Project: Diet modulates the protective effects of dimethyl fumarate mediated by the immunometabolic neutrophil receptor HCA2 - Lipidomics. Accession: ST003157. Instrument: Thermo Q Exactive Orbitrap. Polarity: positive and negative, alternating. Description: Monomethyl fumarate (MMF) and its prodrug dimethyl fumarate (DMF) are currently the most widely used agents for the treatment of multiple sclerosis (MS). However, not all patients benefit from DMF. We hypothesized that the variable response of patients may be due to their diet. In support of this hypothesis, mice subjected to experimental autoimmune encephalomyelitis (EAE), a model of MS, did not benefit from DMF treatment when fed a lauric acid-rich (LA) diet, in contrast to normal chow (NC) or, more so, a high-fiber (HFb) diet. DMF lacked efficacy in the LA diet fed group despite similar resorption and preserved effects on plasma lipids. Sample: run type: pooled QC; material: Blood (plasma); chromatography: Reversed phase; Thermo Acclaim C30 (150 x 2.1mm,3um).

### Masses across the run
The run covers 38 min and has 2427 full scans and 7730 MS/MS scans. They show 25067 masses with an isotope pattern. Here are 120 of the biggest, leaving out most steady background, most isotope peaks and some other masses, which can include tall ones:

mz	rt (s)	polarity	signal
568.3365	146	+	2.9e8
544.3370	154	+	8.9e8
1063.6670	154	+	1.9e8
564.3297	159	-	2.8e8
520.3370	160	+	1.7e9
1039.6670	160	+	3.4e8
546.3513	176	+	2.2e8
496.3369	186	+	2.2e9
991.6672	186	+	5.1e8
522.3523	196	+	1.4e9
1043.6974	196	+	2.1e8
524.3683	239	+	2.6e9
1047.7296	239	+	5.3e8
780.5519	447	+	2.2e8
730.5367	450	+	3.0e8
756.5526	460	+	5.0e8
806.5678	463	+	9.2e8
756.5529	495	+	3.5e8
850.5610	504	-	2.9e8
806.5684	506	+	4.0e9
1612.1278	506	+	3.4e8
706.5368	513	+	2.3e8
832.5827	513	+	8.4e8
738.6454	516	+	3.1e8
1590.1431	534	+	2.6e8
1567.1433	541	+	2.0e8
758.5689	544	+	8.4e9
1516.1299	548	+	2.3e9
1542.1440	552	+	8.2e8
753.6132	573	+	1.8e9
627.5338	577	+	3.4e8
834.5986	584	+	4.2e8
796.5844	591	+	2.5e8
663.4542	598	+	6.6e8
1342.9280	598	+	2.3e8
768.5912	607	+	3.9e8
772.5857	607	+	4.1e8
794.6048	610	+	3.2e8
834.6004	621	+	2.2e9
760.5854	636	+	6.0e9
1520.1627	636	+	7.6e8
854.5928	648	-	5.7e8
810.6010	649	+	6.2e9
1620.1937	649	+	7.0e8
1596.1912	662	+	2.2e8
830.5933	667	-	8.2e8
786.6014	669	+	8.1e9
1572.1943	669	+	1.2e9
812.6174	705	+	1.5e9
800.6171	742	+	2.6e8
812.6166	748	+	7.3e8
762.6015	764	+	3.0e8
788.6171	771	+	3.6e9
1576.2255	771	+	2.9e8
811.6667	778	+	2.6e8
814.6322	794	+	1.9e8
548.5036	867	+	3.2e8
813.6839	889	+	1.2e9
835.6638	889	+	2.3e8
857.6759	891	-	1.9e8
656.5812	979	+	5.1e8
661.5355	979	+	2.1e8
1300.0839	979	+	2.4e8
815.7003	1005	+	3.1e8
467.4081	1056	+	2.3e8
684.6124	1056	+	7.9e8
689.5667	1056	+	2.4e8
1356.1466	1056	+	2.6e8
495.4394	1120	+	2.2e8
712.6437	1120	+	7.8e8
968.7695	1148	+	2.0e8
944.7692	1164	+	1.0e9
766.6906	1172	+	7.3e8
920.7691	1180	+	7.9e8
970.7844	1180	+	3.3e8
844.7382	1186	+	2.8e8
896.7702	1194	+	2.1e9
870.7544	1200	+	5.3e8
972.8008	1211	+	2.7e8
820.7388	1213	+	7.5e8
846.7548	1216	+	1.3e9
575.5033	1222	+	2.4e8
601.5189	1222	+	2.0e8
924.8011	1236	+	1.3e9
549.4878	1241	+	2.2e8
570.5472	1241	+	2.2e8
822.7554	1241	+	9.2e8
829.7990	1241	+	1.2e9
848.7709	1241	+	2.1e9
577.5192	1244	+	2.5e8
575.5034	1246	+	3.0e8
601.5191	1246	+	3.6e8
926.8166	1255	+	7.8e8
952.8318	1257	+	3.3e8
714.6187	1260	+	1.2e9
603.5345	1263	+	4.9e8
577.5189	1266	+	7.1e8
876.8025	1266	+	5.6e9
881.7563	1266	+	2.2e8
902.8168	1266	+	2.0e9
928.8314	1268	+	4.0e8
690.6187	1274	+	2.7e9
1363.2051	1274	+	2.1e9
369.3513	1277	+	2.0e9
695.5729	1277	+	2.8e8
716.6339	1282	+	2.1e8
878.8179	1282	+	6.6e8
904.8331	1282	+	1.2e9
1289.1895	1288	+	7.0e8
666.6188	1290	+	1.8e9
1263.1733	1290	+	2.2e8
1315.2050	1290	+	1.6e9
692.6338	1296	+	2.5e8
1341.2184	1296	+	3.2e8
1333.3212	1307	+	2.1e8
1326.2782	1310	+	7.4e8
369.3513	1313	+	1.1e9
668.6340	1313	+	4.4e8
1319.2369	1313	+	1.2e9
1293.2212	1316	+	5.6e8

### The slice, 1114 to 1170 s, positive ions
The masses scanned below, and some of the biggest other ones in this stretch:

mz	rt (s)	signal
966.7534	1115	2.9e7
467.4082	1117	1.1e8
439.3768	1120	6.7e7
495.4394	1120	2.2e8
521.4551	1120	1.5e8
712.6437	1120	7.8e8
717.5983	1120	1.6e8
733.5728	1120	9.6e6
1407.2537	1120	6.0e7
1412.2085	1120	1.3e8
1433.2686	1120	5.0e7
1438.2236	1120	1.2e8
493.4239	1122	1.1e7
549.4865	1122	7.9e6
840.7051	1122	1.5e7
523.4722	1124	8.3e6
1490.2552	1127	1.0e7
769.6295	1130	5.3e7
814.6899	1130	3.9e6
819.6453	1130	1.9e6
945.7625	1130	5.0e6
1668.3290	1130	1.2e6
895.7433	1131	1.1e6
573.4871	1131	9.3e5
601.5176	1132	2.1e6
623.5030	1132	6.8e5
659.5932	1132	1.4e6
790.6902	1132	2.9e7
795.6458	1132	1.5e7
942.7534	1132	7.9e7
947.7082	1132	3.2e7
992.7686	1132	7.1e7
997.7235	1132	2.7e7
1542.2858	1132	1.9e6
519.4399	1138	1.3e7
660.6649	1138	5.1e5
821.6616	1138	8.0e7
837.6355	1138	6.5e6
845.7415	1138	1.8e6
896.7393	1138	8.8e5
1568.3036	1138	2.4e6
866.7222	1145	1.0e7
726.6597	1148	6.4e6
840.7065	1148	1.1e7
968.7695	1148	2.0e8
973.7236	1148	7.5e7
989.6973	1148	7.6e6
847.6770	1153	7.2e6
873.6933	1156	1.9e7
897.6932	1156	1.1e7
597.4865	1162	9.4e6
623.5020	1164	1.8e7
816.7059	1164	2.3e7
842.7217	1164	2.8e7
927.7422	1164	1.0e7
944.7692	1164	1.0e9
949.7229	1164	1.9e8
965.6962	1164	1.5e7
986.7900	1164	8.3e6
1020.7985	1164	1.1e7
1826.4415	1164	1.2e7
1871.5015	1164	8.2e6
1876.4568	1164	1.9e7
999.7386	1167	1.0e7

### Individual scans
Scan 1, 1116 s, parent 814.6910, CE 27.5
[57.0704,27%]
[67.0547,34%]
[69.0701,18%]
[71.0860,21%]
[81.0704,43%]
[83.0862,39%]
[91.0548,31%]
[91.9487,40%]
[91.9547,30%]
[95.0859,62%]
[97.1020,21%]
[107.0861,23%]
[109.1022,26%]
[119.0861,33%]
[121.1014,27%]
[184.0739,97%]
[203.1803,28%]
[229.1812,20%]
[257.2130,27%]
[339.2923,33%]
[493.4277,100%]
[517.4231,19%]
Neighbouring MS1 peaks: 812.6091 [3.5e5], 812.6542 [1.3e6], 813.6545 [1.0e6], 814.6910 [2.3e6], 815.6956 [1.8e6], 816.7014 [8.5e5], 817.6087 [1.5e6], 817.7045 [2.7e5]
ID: Low-mass fragments fit 119.0861 C9H11+, 95.0859 C7H11+, 83.0862 C6H11+, 81.0704 C6H9+, 67.0547 C5H7+.

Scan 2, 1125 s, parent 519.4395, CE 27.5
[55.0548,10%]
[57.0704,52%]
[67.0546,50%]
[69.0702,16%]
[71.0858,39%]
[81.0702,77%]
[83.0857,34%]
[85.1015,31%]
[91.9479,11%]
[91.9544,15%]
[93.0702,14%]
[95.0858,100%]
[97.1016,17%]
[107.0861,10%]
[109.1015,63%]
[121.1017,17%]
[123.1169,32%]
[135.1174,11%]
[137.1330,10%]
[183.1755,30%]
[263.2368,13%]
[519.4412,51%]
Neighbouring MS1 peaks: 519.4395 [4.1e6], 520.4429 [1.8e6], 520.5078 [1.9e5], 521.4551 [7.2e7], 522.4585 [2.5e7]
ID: Best ion formula, uncertain: C33H59O4+. Class: Glycerolipids.

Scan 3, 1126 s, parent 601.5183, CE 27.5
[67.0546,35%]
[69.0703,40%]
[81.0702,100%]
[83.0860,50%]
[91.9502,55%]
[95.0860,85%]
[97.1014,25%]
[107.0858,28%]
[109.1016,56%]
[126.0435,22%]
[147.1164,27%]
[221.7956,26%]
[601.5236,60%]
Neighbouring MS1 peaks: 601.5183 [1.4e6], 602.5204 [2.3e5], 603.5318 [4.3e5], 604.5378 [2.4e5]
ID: Low-mass fragments fit 109.1016 C8H13+, 95.0860 C7H11+, 83.0860 C6H11+, 81.0702 C6H9+, 69.0703 C5H9+. Candidate ion formulas, none certain: C39H69O4+, score 0.73; C34H69N2O6+, score 0.17. Top candidate: [M+H]+ of C39H68O4.

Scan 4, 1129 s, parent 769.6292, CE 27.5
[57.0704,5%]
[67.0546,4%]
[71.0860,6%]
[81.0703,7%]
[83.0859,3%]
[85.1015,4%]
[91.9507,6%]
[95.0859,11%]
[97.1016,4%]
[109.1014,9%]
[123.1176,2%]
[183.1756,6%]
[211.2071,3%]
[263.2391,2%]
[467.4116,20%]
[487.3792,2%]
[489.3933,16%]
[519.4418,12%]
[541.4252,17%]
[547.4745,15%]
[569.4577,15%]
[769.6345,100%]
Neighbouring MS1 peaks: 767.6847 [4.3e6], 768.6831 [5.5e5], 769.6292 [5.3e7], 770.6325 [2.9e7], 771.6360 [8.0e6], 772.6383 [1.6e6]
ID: Ion C47H86NaO6+, likely [M+Na]+ of C47H86O6; structure open.

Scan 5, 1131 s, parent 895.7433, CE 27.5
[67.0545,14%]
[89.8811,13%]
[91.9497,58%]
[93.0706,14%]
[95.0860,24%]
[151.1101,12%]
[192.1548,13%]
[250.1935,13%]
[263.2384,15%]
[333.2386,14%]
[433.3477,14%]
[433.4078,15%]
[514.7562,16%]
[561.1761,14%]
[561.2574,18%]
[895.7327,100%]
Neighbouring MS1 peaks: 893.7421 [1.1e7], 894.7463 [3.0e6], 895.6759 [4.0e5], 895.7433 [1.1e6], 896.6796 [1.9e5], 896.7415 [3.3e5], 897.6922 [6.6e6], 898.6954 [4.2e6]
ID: Best ion formula, uncertain: C55H100NaO7+. A better scan would help confirm this.

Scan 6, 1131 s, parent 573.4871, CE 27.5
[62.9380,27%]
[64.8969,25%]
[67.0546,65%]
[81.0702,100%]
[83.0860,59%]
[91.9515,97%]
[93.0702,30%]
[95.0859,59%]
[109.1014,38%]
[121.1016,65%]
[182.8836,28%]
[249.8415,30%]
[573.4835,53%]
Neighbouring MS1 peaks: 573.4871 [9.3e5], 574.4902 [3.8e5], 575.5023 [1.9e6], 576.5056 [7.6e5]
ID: Low-mass fragments fit 121.1016 C9H13+, 95.0859 C7H11+, 83.0860 C6H11+, 81.0702 C6H9+, 67.0546 C5H7+.

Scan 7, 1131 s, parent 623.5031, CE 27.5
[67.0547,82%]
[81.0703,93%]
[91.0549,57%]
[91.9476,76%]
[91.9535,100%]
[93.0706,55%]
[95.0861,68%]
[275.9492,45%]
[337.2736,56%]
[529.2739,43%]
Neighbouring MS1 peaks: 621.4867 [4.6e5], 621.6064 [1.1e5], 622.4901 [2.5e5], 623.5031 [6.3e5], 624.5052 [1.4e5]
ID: Best ion formula, uncertain: C39H68NaO4+. This ion alone may not settle the call.

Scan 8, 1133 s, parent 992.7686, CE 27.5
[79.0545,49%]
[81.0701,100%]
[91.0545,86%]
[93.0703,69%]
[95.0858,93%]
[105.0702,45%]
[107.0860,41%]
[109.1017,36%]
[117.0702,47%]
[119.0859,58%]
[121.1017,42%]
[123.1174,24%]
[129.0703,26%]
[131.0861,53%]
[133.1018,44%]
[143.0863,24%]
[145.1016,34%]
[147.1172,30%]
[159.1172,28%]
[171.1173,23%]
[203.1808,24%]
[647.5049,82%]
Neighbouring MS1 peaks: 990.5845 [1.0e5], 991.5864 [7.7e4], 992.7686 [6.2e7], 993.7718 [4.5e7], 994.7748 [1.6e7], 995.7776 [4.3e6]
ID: triacylglycerol; TG 62:14; C65H98O6; [M+NH4]+. Only the total of carbons and double bonds is known.

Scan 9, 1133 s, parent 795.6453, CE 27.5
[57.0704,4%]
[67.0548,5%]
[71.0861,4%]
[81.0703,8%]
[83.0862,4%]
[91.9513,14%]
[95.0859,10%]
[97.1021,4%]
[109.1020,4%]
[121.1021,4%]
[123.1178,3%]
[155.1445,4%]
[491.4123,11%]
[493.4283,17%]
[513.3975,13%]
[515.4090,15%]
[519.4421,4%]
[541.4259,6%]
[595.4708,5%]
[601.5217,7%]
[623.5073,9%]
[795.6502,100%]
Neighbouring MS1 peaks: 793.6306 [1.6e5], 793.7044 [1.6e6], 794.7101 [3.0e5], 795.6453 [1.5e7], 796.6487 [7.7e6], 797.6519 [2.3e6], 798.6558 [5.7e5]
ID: Ion C49H88NaO6+, likely [M+Na]+ of C49H88O6; structure open. Class: Glycerolipids.

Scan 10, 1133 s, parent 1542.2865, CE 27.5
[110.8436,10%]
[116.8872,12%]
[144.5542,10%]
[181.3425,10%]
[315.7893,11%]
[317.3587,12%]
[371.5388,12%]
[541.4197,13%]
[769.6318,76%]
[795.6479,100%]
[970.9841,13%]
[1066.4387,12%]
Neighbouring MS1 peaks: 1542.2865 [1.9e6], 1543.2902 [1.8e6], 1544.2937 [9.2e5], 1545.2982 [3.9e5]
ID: Best ion formula, uncertain: C98H173O12+. This ion alone may not settle the call. Some main peaks are unassigned, so the spectrum may be mixed.

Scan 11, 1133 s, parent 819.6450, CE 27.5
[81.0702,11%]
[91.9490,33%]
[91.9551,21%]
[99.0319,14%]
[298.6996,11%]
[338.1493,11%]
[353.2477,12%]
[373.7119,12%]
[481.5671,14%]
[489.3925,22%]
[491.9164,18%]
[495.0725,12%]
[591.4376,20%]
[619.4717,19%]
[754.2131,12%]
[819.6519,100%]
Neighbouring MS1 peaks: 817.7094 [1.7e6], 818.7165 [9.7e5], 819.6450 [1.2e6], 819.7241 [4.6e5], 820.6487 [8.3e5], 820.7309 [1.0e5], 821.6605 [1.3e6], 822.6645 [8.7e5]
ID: Best ion formula, uncertain: C51H88NaO6+. This ion alone may not settle the call.

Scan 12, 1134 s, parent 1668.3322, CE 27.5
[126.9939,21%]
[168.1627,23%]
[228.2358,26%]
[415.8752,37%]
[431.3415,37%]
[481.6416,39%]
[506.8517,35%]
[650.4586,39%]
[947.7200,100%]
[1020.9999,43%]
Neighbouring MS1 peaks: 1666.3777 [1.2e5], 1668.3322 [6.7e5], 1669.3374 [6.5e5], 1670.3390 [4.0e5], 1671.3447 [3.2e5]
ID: Best ion formula, uncertain: C106H180NaO12+. This ion alone may not settle the call. Some main peaks are unassigned, so the spectrum may be mixed.

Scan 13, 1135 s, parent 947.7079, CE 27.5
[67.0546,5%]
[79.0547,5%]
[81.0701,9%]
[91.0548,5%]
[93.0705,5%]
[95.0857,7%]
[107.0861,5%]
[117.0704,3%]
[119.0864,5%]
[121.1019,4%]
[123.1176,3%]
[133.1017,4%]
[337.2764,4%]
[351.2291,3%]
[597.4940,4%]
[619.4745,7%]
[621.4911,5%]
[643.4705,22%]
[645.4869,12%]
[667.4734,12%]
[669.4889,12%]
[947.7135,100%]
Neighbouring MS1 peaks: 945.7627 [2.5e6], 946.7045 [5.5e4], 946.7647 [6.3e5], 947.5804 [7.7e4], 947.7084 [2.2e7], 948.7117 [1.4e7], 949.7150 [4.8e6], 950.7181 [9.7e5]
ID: Best ion formula, uncertain: C61H96NaO6+.

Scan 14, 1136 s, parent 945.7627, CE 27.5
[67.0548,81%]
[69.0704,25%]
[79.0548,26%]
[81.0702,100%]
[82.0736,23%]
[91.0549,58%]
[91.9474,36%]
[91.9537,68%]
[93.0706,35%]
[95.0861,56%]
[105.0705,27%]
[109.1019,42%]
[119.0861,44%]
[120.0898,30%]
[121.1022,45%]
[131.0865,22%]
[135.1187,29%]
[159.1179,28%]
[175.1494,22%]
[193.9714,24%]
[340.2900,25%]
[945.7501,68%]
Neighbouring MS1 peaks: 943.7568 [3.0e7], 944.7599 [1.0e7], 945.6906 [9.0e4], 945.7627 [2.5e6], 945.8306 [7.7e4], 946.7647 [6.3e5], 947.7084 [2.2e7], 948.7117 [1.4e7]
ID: Best ion formula, uncertain: C60H101N2O6+. This ion alone may not settle the call.

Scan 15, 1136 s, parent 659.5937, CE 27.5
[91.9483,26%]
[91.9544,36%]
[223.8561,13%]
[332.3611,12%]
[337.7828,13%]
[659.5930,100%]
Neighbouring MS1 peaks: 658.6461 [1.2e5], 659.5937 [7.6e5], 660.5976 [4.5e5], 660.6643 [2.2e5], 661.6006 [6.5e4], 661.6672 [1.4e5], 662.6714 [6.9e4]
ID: Likely inorganic or metal-containing ion.

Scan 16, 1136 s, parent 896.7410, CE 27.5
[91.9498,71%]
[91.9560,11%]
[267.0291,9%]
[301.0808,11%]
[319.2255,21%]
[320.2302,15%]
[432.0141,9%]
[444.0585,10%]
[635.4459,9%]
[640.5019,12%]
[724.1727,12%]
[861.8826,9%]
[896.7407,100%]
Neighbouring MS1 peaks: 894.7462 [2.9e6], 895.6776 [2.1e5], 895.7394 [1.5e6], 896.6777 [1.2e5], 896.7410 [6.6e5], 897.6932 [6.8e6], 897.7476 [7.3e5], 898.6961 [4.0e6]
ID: Best ion formula, uncertain: C55H100NaO7+. The selected precursor is its M+1 isotope peak.

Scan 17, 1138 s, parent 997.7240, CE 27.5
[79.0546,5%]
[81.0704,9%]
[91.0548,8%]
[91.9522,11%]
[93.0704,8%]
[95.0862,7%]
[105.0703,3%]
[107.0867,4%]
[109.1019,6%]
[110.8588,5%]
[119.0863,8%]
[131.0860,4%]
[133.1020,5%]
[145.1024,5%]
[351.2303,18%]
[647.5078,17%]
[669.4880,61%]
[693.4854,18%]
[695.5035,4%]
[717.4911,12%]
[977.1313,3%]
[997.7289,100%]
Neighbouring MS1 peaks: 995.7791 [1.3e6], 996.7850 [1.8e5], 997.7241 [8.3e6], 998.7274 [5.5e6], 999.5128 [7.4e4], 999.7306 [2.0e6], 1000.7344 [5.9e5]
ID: Elutes with scan 8, and together they fit one molecule, C65H98O6, as [M+NH4]+ there and [M+Na]+ here. That would make the ion C65H98NaO6+.

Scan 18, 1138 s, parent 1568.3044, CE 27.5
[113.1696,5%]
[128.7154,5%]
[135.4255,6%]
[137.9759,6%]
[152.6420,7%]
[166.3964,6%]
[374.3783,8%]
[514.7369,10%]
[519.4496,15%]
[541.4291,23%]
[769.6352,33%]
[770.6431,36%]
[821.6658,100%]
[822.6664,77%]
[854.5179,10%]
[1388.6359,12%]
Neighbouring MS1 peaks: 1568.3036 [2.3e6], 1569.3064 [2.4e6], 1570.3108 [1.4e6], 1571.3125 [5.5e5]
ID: Best ion formula, uncertain: C98H176NaO12+. This ion alone may not settle the call. Some main peaks are unassigned, so the spectrum may be mixed.

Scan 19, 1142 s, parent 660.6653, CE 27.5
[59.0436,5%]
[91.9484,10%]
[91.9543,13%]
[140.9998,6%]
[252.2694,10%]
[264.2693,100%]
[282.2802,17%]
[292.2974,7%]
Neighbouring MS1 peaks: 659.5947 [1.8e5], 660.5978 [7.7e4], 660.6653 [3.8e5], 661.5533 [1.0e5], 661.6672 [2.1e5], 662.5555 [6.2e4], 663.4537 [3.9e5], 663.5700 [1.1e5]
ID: The fragments point to ceramide: Cer 18:1;O2/26:0, C44H87NO3, [M+H-H2O]+.

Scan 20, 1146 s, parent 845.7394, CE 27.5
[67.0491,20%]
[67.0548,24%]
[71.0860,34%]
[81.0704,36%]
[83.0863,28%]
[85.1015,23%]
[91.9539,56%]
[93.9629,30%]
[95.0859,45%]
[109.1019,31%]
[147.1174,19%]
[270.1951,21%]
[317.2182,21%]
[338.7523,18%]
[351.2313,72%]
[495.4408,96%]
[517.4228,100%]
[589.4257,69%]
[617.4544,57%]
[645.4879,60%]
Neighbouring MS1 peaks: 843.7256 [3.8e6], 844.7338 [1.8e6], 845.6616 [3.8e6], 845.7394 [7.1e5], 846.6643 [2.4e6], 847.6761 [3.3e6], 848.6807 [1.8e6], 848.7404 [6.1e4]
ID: Best ion formula, uncertain: C52H97N2O6+. This ion alone may not settle the call. The spectrum may be mixed.

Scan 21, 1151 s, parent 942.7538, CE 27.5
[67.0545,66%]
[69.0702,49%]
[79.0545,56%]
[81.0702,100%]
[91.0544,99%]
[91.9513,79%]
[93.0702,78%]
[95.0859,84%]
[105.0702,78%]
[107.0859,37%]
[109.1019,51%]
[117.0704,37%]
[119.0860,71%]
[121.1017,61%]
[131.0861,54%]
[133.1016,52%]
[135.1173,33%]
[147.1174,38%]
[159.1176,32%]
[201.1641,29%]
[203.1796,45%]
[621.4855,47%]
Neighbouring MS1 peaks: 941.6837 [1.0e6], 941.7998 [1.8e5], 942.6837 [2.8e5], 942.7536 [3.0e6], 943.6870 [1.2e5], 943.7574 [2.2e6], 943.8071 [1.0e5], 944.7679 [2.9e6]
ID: Ion C61H100NO6+, likely [M+NH4]+ of C61H96O6; structure open. Class: Glycerolipids.

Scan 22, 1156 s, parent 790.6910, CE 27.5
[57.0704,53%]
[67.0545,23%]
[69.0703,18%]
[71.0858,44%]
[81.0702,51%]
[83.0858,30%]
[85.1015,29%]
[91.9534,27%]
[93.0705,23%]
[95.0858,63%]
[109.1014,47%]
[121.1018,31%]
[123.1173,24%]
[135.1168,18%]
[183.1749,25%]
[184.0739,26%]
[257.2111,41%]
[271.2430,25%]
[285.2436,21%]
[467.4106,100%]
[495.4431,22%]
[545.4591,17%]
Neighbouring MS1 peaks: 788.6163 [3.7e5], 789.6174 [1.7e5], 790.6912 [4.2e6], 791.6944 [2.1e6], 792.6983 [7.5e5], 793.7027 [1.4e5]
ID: This mass peaks at the same time as that of scan 9, and together they fit one molecule, C49H88O6, as [M+Na]+ there and [M+NH4]+ here. Lipid: TG 46:3 (C49H88O6, [M+NH4]+). Sum composition; the individual chains are not resolved.

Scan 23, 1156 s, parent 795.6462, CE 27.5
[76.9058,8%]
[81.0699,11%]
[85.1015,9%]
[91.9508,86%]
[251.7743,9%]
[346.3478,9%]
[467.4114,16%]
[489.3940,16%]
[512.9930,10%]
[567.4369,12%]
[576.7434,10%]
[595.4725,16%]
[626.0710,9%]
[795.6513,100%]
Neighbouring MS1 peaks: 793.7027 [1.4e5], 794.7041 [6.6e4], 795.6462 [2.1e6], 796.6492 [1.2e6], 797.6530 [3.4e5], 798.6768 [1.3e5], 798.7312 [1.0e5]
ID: Comes out with scan 22, and together they fit one molecule, C49H88O6, as [M+NH4]+ there and [M+Na]+ here. That would make the ion C49H88NaO6+.

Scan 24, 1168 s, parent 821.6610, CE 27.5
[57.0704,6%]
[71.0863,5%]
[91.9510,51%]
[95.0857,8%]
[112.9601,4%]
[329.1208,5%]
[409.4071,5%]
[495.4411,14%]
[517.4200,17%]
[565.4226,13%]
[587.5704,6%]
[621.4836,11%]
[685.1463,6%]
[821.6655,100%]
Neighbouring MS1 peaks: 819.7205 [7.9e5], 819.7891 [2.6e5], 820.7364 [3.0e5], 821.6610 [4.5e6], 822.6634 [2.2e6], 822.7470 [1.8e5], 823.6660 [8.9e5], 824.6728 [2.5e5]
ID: Best ion formula, uncertain: C51H90NaO6+. A better scan would help confirm this.

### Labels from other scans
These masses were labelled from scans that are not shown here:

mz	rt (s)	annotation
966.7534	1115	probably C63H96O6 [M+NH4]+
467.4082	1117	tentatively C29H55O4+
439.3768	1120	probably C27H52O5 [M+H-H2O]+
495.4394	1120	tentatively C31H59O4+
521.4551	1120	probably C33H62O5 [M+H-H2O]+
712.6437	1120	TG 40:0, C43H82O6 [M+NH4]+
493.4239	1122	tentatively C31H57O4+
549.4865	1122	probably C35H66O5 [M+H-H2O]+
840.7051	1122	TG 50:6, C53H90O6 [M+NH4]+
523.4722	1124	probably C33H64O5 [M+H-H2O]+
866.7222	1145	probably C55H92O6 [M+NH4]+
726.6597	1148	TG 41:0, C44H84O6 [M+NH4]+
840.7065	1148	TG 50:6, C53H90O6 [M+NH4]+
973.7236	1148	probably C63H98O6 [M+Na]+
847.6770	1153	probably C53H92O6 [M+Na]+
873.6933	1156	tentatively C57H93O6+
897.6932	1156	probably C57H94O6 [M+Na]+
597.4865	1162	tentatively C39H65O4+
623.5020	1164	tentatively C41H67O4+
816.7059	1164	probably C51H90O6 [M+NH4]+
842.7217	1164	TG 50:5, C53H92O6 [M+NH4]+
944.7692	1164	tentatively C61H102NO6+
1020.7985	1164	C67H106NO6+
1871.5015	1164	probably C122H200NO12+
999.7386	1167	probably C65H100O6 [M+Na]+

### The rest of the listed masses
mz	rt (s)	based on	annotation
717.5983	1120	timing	probably [M+Na]+ of the molecule that gives 712.6437 (TG 40:0)
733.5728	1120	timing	probably [M+K]+ of the molecule that gives 712.6437 (TG 40:0)
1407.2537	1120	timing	probably [2M+NH4]+ of the molecule that gives 712.6437 (TG 40:0)
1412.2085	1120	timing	probably [2M+Na]+ of the molecule that gives 712.6437 (TG 40:0)
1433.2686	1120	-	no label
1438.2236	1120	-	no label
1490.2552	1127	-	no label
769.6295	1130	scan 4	probably C47H86O6 [M+Na]+
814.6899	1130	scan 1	no label
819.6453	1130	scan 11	tentatively C51H88NaO6+
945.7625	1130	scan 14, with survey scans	probably an isotope peak of 942.7534, and not the ion that its scan alone suggests
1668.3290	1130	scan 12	tentatively C106H180NaO12+ (the spectrum may be mixed)
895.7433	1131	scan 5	tentatively C55H100NaO7+
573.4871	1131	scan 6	no label
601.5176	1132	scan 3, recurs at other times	no label (perhaps background, or a peak's tail)
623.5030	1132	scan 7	tentatively C39H68NaO4+
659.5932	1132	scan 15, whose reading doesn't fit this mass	no label
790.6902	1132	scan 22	TG 46:3, C49H88O6 [M+NH4]+
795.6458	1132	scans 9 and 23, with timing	probably [M+Na]+ of the molecule that gives 790.6902 (TG 46:3)
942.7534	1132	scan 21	probably C61H96O6 [M+NH4]+
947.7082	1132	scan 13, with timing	probably [M+Na]+ of the molecule that gives 942.7534 (C61H96O6)
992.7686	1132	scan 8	TG 62:14, C65H98O6 [M+NH4]+
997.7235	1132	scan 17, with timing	probably [M+Na]+ of the molecule that gives 992.7686 (TG 62:14)
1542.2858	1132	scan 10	tentatively C98H173O12+ (the spectrum may be mixed)
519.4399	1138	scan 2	tentatively C33H59O4+
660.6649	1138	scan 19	Cer 18:1;O2/26:0, C44H87NO3 [M+H-H2O]+
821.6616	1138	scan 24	tentatively C51H90NaO6+
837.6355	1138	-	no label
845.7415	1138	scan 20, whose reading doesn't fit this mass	no label
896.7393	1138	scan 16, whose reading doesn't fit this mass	no label
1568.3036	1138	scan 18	tentatively C98H176NaO12+ (the spectrum may be mixed)
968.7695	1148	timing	probably [M+NH4]+ of the molecule that gives 973.7236 (C63H98O6)
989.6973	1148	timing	probably [M+K]+ of the molecule that gives 973.7236 (C63H98O6)
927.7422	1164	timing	probably [M+H]+ of the molecule that gives 944.7692 (tentatively C61H98O6)
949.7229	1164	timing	probably [M+Na]+ of the molecule that gives 944.7692 (tentatively C61H98O6)
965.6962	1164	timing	probably [M+K]+ of the molecule that gives 944.7692 (tentatively C61H98O6)
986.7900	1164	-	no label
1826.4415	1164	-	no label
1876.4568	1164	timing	probably [2M+Na]+ of the molecule that gives 944.7692 (tentatively C61H98O6)

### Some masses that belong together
- At 1120 s, 5 masses probably come from one molecule, TG 40:0 (C43H82O6): 712.6437 [M+NH4]+, 717.5983 [M+Na]+, 733.5728 [M+K]+, 1412.2085 [2M+Na]+ and 1407.2537 [2M+NH4]+.
- At 1132 s, 2 masses probably come from one molecule, TG 62:14 (C65H98O6): 992.7686 [M+NH4]+ and 997.7235 [M+Na]+.
- At 1132 s, 2 masses probably come from one molecule, TG 46:3 (C49H88O6): 790.6902 [M+NH4]+ and 795.6458 [M+Na]+.
- At 1132 s, 2 masses probably come from one molecule, C61H96O6: 942.7534 [M+NH4]+ and 947.7082 [M+Na]+.
- At 1148 s, 3 masses probably come from one molecule, C63H98O6: 973.7236 [M+Na]+, 968.7695 [M+NH4]+ and 989.6973 [M+K]+.
- At 1164 s, 5 masses probably come from one molecule, C61H98O6: 944.7692 [M+NH4]+, 927.7422 [M+H]+, 949.7229 [M+Na]+, 965.6962 [M+K]+ and 1876.4568 [2M+Na]+.